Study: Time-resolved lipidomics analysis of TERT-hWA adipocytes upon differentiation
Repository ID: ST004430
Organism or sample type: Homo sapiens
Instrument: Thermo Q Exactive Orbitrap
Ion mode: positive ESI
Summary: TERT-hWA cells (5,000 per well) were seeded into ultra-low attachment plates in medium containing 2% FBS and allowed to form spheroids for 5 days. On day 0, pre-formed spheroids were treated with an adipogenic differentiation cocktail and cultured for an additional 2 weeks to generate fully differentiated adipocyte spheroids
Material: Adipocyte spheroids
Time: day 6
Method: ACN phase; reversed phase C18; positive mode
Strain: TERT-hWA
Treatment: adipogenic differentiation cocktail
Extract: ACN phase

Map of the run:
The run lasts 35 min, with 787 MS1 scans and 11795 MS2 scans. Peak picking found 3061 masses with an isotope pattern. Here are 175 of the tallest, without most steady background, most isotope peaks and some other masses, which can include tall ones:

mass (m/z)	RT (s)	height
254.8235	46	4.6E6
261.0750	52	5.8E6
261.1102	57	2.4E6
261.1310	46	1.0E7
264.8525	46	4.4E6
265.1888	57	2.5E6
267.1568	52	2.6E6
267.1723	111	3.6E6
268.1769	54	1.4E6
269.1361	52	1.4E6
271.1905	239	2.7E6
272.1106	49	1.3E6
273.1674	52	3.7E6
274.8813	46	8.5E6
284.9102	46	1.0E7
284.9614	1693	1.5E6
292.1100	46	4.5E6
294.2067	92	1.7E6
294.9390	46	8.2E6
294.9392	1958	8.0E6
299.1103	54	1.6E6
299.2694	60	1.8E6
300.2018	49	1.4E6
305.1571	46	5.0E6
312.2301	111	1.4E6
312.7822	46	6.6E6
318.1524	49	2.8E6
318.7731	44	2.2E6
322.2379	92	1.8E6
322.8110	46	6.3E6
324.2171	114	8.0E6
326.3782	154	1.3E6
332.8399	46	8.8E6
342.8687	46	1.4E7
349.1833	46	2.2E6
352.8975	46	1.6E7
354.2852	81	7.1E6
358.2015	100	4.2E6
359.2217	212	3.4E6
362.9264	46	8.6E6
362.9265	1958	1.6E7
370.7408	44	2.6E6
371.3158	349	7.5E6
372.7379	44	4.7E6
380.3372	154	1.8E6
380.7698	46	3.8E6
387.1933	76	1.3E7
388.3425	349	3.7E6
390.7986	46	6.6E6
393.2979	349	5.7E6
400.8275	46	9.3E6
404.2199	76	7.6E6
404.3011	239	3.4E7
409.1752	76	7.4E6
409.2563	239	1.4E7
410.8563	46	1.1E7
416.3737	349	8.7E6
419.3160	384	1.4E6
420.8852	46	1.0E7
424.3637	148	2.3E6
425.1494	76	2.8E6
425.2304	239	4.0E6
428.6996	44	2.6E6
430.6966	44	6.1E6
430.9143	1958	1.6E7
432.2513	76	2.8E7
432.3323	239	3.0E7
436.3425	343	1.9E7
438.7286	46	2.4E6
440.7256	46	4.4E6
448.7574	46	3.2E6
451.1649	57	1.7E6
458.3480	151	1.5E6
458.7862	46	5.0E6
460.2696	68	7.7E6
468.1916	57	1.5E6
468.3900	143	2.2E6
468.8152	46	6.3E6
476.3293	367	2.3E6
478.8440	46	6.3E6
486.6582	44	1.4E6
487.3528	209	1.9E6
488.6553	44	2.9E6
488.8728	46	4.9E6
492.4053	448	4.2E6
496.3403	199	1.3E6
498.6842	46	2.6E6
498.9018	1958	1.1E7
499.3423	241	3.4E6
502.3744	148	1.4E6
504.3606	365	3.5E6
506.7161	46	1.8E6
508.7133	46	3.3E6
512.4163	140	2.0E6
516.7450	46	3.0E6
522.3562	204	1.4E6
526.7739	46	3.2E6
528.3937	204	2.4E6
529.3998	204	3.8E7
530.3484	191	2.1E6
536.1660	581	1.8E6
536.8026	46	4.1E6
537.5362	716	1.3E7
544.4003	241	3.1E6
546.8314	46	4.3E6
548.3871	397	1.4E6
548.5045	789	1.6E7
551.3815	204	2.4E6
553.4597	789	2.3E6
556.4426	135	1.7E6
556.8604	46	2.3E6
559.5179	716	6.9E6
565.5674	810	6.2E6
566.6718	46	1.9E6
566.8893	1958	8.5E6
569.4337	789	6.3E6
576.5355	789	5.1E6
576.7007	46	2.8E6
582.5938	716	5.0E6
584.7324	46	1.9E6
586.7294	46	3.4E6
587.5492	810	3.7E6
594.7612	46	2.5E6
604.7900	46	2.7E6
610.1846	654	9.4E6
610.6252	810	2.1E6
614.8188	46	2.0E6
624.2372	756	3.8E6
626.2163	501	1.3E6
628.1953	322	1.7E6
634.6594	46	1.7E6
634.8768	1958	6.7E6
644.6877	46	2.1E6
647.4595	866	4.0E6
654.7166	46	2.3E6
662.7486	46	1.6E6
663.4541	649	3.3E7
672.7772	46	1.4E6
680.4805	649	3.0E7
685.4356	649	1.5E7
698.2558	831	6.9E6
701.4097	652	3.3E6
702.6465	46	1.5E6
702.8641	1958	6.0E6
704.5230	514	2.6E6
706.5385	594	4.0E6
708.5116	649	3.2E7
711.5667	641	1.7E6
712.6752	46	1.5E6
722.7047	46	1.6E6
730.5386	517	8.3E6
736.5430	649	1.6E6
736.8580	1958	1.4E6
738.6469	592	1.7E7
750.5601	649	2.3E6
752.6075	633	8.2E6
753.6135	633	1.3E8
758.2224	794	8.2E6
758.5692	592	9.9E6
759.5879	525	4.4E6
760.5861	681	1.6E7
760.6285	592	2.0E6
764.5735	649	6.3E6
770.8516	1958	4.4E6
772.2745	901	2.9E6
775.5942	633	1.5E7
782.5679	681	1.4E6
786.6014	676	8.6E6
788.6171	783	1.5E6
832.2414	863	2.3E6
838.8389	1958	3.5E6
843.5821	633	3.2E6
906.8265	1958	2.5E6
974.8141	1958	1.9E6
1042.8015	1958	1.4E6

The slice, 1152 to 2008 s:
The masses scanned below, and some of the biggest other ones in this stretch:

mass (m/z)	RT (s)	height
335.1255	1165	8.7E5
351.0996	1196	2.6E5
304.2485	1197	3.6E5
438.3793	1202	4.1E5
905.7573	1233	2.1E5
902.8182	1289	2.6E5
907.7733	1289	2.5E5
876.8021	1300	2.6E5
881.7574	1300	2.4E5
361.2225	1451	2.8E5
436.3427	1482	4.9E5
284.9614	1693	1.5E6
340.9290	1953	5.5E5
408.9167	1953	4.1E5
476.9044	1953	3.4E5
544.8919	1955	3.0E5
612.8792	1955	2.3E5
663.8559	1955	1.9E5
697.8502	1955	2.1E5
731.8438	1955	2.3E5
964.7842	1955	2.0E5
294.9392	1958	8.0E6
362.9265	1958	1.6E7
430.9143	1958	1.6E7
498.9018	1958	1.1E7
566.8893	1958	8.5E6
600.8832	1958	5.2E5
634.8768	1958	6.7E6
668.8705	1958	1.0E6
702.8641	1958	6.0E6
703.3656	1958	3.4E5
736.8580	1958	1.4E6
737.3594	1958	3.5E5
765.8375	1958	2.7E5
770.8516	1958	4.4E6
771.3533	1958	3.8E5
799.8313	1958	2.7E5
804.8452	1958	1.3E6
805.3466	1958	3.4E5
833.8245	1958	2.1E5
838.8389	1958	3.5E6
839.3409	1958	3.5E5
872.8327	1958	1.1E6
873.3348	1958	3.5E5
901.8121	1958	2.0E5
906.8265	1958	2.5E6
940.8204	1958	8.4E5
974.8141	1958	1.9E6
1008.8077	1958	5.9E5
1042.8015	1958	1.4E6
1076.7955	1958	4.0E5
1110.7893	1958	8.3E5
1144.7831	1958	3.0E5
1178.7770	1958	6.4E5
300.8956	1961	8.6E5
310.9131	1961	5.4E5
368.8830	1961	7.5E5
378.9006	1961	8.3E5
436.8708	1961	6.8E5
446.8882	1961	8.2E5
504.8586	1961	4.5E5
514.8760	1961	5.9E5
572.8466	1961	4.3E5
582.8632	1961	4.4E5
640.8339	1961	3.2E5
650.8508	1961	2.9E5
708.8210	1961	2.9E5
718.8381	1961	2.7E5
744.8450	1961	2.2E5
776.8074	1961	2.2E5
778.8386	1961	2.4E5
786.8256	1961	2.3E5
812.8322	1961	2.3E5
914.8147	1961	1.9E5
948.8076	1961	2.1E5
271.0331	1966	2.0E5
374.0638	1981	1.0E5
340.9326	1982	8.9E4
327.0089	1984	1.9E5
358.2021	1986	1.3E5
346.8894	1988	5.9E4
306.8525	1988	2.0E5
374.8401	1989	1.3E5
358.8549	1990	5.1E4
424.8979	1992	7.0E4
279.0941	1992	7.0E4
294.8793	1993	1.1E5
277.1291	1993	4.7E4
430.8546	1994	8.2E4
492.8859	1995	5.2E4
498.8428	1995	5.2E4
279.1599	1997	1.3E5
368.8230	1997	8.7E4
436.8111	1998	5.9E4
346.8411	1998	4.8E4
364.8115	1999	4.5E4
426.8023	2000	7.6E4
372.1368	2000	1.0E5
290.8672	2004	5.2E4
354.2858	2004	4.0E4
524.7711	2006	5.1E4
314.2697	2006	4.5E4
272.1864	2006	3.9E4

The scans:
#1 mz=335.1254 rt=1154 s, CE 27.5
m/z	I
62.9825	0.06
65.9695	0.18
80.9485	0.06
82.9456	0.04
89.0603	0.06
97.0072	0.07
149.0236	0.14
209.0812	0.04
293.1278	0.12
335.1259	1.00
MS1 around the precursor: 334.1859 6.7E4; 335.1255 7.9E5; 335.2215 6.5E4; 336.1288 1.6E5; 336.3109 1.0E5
Ion formula C19H20NaO4+; adduct and structure open. Another ion of the same compound would help confirm this.

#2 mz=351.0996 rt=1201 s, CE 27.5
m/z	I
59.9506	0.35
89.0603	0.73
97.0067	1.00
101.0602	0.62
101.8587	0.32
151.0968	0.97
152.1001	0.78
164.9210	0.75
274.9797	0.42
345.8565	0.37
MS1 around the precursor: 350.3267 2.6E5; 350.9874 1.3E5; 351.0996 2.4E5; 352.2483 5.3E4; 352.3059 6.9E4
Ion formula C19H20KO4+; adduct and structure open. Another ion of the same compound would help confirm this.

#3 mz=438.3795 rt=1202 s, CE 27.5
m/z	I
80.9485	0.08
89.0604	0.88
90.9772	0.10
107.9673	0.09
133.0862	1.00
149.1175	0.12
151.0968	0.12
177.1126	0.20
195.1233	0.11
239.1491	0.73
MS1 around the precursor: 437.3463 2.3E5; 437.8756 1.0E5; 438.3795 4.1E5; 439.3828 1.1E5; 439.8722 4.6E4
Likely formula C23H48O6 ([M+NH4]+, ion C23H52NO6+). (p = 0.87).
Peak formulas, by exact mass: m/z 149.1175 C7H17O3+; m/z 151.0968 C6H15O4+; m/z 195.1233 C8H19O5+; m/z 239.1491 C10H23O6+ (C13H29N lost)
Candidates for C23H48O6 [M+NH4]+, with the chance of each: 2-[2-[2-[2-(2-tridecoxyethoxy)ethoxy]ethoxy]ethoxy]ethanol, CCCCCCCCCCCCCOCCOCCOCCOCCOCCO 0.13; CCCCCCCCCCCC(C)OCCOCCOCCOCCOCCO (in silico) 0.08; CCCCCCCC(CCCCC)OCCOCCOCCOCCOCCO 0.03; other 0.76

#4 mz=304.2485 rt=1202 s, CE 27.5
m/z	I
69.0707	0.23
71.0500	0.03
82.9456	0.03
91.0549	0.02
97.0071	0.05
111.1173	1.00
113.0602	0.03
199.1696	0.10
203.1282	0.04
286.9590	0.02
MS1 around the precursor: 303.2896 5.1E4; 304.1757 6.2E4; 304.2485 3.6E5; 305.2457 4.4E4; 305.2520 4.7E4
[M+NH4]+ of C16H30O4, probably 2,2,4-Trimethyl-1,3-pentadienol diisobutyrate, CC(C)C(=O)OCC(C)(C)C(OC(=O)C(C)C)C(C)C. (p = 0.87). Likely class: Carboxylic acids and derivatives.
Peak formulas, by exact mass: m/z 69.0707 C5H9+; m/z 111.1173 C8H15+ (C8H19NO4 lost); m/z 199.1696 C12H23O2+ (C4H11NO2 lost)
Candidates for C16H30O4 [M+NH4]+, with the chance of each: 2,2,4-Trimethyl-1,3-pentadienol diisobutyrate, CC(C)C(=O)OCC(C)(C)C(OC(=O)C(C)C)C(C)C 0.87; (3-butanoyloxy-2,2,4-trimethylpentyl) butanoate, CCCC(=O)OCC(C)(C)C(OC(=O)CCC)C(C)C 0.04; other 0.09

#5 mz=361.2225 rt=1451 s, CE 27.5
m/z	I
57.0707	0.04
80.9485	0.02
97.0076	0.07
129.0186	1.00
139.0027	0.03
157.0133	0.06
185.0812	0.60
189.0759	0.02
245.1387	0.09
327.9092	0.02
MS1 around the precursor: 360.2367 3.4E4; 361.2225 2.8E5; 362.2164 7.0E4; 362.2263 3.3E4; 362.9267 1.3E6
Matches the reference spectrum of Tributyl citrate. Formula C18H32O7, ion [M+H]+, structure CCCCOC(=O)CC(O)(CC(=O)OCCCC)C(=O)OCCCC. Regioisomers cannot be ruled out by MS2.
Peak formulas, by exact mass: m/z 57.0707 C4H9+ (*CCCC); m/z 129.0186 C5H5O4+; m/z 157.0133 C6H5O5+; m/z 185.0812 C9H13O4+ (C9H20O3 lost)

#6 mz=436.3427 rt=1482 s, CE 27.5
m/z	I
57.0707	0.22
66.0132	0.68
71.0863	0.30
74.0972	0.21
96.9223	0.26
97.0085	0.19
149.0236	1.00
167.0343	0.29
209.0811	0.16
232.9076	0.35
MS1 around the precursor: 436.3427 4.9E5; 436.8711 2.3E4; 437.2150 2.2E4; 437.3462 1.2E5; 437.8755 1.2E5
Ion formula C26H46NO4+; adduct and structure open. (p = 0.95).
Peak formulas, by exact mass: m/z 57.0707 C4H9+; m/z 71.0863 C5H11+; m/z 149.0236 C8H5O3+; m/z 167.0343 C8H7O4+; m/z 209.0811 C11H13O4+

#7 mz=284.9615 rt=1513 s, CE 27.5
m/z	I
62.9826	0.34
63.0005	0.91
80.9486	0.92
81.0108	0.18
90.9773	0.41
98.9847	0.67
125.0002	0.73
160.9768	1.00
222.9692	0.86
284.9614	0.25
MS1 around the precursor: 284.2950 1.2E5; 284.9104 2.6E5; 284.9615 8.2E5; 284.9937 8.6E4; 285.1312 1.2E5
[M+H]+ of C6H12Cl3O4P: Tris(2-chloroethyl) phosphate, O=P(OCCCl)(OCCCl)OCCCl. (p = 0.99).
Candidates for C6H12Cl3O4P [M+H]+, with the chance of each: Tris(2-chloroethyl) phosphate, O=P(OCCCl)(OCCCl)OCCCl 0.99; other 0.01

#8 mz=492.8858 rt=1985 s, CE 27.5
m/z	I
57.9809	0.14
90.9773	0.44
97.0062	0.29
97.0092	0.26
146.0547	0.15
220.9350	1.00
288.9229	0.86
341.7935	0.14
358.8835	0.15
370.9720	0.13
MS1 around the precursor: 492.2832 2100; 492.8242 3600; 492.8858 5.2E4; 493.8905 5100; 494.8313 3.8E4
Reads as inorganic or metal-containing ion. (p = 0.80)

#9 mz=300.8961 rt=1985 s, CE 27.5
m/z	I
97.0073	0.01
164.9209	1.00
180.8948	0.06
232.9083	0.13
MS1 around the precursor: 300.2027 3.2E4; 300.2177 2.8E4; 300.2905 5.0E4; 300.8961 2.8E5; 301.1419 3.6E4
Reads as inorganic or metal-containing ion. (p = 0.80)

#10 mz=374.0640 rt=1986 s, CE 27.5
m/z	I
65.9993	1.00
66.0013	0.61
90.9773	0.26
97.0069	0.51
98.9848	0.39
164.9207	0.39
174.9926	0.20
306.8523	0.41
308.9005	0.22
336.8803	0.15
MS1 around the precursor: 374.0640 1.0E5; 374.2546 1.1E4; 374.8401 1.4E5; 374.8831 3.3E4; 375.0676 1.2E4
Reads as inorganic or metal-containing ion. This scan alone may not settle the call. (p = 0.78)

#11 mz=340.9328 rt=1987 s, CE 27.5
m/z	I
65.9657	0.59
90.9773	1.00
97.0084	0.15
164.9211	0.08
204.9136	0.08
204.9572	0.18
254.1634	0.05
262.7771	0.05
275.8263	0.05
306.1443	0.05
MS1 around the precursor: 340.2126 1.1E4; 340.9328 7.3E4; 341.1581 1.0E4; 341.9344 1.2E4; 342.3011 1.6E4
Reads as inorganic or metal-containing ion. (p = 0.80)

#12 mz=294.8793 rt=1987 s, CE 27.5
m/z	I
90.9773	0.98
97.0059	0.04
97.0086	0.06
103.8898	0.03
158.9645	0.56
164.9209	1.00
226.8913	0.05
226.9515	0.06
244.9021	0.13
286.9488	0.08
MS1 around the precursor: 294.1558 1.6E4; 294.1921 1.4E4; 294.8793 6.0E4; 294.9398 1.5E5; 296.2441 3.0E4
Reads as inorganic or metal-containing ion. (p = 0.80) The spectrum may be mixed.

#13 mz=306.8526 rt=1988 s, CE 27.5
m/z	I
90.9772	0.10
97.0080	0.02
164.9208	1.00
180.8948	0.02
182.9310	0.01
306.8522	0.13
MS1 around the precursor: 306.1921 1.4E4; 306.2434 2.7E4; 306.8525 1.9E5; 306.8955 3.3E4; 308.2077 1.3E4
Reads as inorganic or metal-containing ion. (p = 0.80)

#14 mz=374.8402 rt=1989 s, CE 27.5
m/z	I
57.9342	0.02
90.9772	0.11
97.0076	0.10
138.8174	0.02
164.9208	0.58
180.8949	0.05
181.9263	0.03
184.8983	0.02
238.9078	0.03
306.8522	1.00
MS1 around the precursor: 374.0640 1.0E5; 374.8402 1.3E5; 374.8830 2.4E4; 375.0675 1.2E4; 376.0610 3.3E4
Reads as inorganic or metal-containing ion. (p = 0.80)

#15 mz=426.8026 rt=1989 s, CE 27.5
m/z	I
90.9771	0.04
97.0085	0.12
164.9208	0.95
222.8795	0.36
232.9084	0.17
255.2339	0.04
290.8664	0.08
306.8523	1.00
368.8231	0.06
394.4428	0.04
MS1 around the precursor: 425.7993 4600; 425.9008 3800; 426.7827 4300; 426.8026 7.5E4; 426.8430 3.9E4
Reads as inorganic or metal-containing ion. (p = 0.80)

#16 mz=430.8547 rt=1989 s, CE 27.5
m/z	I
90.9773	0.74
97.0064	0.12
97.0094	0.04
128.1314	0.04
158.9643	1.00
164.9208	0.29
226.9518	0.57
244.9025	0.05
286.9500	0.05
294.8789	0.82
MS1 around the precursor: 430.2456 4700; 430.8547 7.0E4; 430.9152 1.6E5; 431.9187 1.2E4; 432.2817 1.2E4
Reads as inorganic or metal-containing ion. (p = 0.80) The spectrum may be mixed.

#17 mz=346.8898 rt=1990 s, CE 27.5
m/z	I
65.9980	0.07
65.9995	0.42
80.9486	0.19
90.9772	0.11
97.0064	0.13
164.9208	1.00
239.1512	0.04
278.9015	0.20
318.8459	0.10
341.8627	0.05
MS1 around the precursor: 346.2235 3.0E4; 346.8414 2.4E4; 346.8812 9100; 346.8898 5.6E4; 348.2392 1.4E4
Reads as inorganic or metal-containing ion. (p = 0.80)

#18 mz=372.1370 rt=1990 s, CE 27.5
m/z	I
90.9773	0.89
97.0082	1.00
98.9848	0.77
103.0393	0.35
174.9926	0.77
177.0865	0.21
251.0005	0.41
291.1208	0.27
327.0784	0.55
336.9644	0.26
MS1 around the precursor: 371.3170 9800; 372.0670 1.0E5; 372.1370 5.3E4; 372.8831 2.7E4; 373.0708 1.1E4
Precursor loses C2H7N to 327.0784. Fragments with one fitting formula: 103.0393 C4H7O3+. Formula: undetermined. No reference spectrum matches. The spectrum may be mixed.

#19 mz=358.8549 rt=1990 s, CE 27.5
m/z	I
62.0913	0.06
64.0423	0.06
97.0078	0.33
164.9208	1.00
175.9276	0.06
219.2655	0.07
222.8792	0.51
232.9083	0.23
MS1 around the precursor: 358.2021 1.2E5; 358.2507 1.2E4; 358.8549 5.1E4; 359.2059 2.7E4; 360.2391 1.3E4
Reads as inorganic or metal-containing ion. (p = 0.80)

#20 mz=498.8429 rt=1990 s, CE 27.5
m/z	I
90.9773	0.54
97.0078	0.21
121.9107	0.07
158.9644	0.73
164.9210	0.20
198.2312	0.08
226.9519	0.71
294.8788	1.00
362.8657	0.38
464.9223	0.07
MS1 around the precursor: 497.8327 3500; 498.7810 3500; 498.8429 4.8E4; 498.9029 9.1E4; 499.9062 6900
Reads as inorganic or metal-containing ion. (p = 0.80) The spectrum may be mixed.

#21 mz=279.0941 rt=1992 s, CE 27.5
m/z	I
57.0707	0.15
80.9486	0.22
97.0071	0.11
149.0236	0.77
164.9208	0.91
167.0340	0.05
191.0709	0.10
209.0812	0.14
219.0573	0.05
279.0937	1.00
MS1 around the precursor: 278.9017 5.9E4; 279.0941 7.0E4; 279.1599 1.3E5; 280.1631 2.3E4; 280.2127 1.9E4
Ion formula probably C18H16OP+. Much of the strong signal is not assigned to this ion. The spectrum may be mixed.

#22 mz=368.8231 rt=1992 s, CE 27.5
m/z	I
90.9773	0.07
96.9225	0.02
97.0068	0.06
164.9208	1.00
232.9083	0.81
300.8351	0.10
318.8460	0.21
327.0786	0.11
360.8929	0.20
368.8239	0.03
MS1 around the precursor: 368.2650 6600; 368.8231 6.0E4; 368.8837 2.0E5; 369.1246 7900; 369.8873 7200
Reads as inorganic or metal-containing ion. (p = 0.80) The spectrum may be mixed.

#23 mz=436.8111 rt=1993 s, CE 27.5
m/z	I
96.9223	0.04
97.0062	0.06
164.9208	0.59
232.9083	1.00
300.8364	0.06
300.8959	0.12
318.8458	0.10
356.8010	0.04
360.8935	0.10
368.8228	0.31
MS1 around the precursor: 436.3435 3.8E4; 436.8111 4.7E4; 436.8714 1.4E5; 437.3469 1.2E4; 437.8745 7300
Reads as inorganic or metal-containing ion. (p = 0.80) The spectrum may be mixed.

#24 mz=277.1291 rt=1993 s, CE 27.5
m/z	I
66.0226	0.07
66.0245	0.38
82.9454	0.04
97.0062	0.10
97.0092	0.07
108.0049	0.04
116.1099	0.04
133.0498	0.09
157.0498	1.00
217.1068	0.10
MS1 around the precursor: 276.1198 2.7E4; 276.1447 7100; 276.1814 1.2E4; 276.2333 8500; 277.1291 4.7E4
[M+H]+ of C12H20O7, probably Triethyl citrate, CCOC(=O)CC(O)(CC(=O)OCC)C(=O)OCC. (p = 0.82).
Peak formulas, by exact mass: m/z 133.0498 C5H9O4+ (C7H12O3 lost); m/z 157.0498 C7H9O4+ (C5H12O3 lost); m/z 217.1068 C10H17O5+ (C2H4O2 lost)
Candidates for C12H20O7 [M+H]+, with the chance of each: Triethyl citrate, CCOC(=O)CC(O)(CC(=O)OCC)C(=O)OCC 0.82; other 0.18

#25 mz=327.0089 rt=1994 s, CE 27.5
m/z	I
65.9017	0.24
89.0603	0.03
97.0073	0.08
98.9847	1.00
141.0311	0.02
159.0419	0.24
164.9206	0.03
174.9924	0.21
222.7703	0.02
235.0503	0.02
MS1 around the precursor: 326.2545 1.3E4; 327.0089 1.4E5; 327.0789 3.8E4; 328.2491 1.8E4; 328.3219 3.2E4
Ion formula probably C9H19Cl3O4P+.

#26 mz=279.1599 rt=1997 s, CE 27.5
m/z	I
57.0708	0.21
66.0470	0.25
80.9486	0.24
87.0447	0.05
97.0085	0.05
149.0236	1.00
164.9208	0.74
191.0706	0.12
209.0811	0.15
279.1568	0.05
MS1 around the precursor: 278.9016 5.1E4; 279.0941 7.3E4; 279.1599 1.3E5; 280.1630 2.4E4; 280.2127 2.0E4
Ion formula probably C16H23O4+. This scan alone may not settle the call. (p = 0.88) The spectrum may be mixed.
Peak formulas, by exact mass: m/z 57.0708 C4H9+; m/z 87.0447 C4H7O2+ (C12H16O2 lost); m/z 149.0236 C8H5O3+ (C8H18O lost); m/z 191.0706 C11H11O3+ (C5H12O lost); m/z 209.0811 C11H13O4+ (C5H10 lost); m/z 279.1568 C16H23O4+ precursor
Candidates for C16H22O4 [M+H]+, with the chance of each: Diisobutyl phthalate, CC(C)COC(=O)c1ccccc1C(=O)OCC(C)C 0.07; O=C1CCC2(CC1)OOC1(O2)C2CC3CC(C2)CC1C3 0.03; other 0.90

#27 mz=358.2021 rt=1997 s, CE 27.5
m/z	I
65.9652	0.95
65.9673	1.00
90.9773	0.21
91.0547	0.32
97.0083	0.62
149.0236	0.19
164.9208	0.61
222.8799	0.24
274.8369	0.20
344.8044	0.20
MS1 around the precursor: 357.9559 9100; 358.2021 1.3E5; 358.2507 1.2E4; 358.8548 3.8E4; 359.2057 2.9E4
Ion formula probably C21H28NO4+. This scan alone may not settle the call. Much of the strong signal is not assigned to this ion.

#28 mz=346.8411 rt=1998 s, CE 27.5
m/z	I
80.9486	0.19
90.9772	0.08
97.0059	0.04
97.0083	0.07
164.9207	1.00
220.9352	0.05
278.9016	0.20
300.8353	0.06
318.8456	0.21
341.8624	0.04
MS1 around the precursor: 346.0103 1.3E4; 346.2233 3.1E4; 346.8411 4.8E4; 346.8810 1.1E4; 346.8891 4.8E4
Reads as inorganic or metal-containing ion. (p = 0.80) The spectrum may be mixed.

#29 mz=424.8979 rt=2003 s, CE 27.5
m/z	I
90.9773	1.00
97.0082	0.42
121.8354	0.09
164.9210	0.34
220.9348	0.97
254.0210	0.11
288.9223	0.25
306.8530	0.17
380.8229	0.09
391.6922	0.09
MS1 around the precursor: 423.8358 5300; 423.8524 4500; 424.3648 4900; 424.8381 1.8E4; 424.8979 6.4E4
Reads as inorganic or metal-containing ion. This scan alone may not settle the call. (p = 0.78)

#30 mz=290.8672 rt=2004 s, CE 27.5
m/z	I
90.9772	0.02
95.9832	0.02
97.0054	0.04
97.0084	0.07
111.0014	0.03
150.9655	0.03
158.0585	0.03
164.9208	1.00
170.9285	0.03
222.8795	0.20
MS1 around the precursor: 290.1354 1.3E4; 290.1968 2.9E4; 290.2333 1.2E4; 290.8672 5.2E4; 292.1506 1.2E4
Reads as inorganic or metal-containing ion. (p = 0.80)

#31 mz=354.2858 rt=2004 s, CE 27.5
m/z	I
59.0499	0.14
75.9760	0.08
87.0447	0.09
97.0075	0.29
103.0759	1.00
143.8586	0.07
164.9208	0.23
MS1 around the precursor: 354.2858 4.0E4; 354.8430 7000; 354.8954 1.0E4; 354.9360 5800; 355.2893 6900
Fragments with one fitting formula: 103.0759 C5H11O2+, 87.0447 C4H7O2+. Formula: undetermined. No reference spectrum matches.

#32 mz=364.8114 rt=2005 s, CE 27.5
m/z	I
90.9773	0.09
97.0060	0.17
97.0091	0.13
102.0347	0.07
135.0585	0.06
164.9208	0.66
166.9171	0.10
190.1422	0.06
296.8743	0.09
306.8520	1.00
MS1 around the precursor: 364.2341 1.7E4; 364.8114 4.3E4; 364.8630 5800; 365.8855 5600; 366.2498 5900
Reads as inorganic or metal-containing ion. (p = 0.80)

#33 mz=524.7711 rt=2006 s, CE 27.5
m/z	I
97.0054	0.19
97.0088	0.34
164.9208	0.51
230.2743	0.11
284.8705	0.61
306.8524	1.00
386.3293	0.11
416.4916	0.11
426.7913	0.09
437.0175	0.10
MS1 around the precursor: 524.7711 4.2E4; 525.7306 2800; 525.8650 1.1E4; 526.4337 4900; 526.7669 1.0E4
Reads as inorganic or metal-containing ion. (p = 0.80)

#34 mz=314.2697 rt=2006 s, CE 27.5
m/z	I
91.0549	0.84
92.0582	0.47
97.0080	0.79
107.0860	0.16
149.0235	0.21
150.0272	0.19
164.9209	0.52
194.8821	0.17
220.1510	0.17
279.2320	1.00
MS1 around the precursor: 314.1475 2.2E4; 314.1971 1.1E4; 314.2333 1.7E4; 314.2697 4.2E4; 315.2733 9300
Tentatively the lipid FA 18:2;O (C18H32O3, [M+NH4]+). Much of the strong signal is not assigned to this ion. The spectrum may be mixed.

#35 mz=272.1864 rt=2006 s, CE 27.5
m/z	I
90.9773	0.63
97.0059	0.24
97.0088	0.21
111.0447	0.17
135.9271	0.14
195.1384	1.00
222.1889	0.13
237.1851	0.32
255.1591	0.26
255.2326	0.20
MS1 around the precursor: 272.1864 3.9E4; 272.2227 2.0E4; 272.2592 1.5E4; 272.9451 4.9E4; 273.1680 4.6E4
Fragments with one fitting formula: 111.0447 C6H7O2+. Formula: undetermined. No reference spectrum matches. The spectrum may be mixed.

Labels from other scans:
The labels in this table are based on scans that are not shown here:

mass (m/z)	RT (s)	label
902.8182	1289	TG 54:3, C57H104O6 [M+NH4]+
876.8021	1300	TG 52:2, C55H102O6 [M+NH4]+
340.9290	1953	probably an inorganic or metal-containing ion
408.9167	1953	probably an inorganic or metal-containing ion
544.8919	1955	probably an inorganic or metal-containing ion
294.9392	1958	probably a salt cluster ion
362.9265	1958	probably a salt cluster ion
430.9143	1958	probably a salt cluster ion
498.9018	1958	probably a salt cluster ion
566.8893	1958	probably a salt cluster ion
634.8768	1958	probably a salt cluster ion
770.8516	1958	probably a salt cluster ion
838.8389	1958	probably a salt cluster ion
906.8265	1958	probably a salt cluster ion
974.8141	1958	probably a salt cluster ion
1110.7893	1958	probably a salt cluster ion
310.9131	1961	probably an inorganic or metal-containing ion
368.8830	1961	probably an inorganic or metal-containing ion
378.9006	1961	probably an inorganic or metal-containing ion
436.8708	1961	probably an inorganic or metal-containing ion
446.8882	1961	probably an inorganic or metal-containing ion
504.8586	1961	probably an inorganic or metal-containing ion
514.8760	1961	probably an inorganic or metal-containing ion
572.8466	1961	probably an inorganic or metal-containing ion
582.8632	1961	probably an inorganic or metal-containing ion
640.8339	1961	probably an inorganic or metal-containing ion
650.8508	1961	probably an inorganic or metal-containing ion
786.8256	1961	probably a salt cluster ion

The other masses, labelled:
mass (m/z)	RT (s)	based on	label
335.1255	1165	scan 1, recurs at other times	probably C19H20NaO4+ (perhaps background, or a peak's tail)
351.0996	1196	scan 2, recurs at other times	probably C19H20KO4+ (perhaps background, or a peak's tail)
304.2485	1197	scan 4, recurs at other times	likely 2,2,4-Trimethyl-1,3-pentadienol diisobutyrate, C16H30O4 [M+NH4]+, usually a lab contaminant (perhaps background, or a peak's tail)
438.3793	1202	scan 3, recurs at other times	probably C23H48O6 [M+NH4]+ (perhaps background, or a peak's tail)
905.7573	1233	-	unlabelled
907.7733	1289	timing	probably [M+Na]+ of the molecule that gives 902.8182 (TG 54:3)
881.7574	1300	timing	probably [M+Na]+ of the molecule that gives 876.8021 (TG 52:2)
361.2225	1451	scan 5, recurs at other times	putatively Tributyl citrate, C18H32O7 [M+H]+, usually a lab contaminant (perhaps background, or a peak's tail)
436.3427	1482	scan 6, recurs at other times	C26H46NO4+ (perhaps background, or a peak's tail)
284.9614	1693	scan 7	Tris(2-chloroethyl) phosphate, C6H12Cl3O4P [M+H]+, usually a lab contaminant
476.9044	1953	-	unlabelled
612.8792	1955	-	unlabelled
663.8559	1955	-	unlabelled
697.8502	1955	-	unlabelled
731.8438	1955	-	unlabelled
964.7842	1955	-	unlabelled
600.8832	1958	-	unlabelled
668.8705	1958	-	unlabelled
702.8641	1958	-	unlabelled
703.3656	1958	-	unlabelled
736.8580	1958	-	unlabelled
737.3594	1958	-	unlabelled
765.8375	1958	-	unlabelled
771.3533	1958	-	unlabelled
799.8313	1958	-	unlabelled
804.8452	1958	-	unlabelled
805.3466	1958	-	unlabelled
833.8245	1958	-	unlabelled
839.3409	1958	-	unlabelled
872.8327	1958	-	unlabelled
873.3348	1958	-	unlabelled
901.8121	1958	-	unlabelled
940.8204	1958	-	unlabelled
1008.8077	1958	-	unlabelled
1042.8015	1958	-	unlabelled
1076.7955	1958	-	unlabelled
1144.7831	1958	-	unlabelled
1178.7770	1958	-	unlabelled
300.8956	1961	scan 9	probably an inorganic or metal-containing ion
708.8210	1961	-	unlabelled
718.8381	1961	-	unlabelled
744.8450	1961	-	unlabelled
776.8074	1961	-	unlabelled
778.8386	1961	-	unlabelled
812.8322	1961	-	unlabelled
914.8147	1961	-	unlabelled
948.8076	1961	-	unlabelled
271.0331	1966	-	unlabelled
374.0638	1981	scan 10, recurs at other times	probably an inorganic or metal-containing ion (perhaps background, or a peak's tail)
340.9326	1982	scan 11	probably an inorganic or metal-containing ion
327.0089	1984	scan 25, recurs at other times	tentatively C9H19Cl3O4P+ (perhaps background, or a peak's tail)
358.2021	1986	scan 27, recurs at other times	tentatively C21H28NO4+ (the spectrum may be mixed) (perhaps background, or a peak's tail)
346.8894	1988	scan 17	probably an inorganic or metal-containing ion
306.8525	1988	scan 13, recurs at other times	probably an inorganic or metal-containing ion (perhaps background, or a peak's tail)
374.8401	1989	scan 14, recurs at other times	probably an inorganic or metal-containing ion (perhaps background, or a peak's tail)
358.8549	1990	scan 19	probably an inorganic or metal-containing ion
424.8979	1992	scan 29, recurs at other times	probably an inorganic or metal-containing ion (perhaps background, or a peak's tail)
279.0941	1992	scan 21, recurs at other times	tentatively C18H16OP+ (the spectrum may be mixed) (perhaps background, or a peak's tail)
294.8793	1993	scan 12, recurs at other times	probably an inorganic or metal-containing ion (perhaps background, or a peak's tail)
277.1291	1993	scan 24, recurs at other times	likely Triethyl citrate, C12H20O7 [M+H]+, usually a lab contaminant (perhaps background, or a peak's tail)
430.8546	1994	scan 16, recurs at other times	probably an inorganic or metal-containing ion (perhaps background, or a peak's tail)
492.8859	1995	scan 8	probably an inorganic or metal-containing ion
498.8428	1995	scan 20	probably an inorganic or metal-containing ion
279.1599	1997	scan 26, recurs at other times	tentatively C16H23O4+ (the spectrum may be mixed) (perhaps background, or a peak's tail)
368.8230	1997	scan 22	probably an inorganic or metal-containing ion
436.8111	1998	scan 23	probably an inorganic or metal-containing ion
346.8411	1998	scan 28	probably an inorganic or metal-containing ion
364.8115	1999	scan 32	probably an inorganic or metal-containing ion
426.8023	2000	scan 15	probably an inorganic or metal-containing ion
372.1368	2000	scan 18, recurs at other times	unlabelled (perhaps background, or a peak's tail)
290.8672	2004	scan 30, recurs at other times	probably an inorganic or metal-containing ion (perhaps background, or a peak's tail)
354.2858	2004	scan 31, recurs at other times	unlabelled (perhaps background, or a peak's tail)
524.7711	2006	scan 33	probably an inorganic or metal-containing ion
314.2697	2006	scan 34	tentatively FA 18:2;O, C18H32O3 [M+NH4]+ (the spectrum may be mixed)
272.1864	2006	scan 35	unlabelled

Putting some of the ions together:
- At 1289 s, 2 masses probably come from one molecule, TG 54:3 (C57H104O6): 902.8182 [M+NH4]+ and 907.7733 [M+Na]+.
- At 1300 s, 2 masses probably come from one molecule, TG 52:2 (C55H102O6): 876.8021 [M+NH4]+ and 881.7574 [M+Na]+.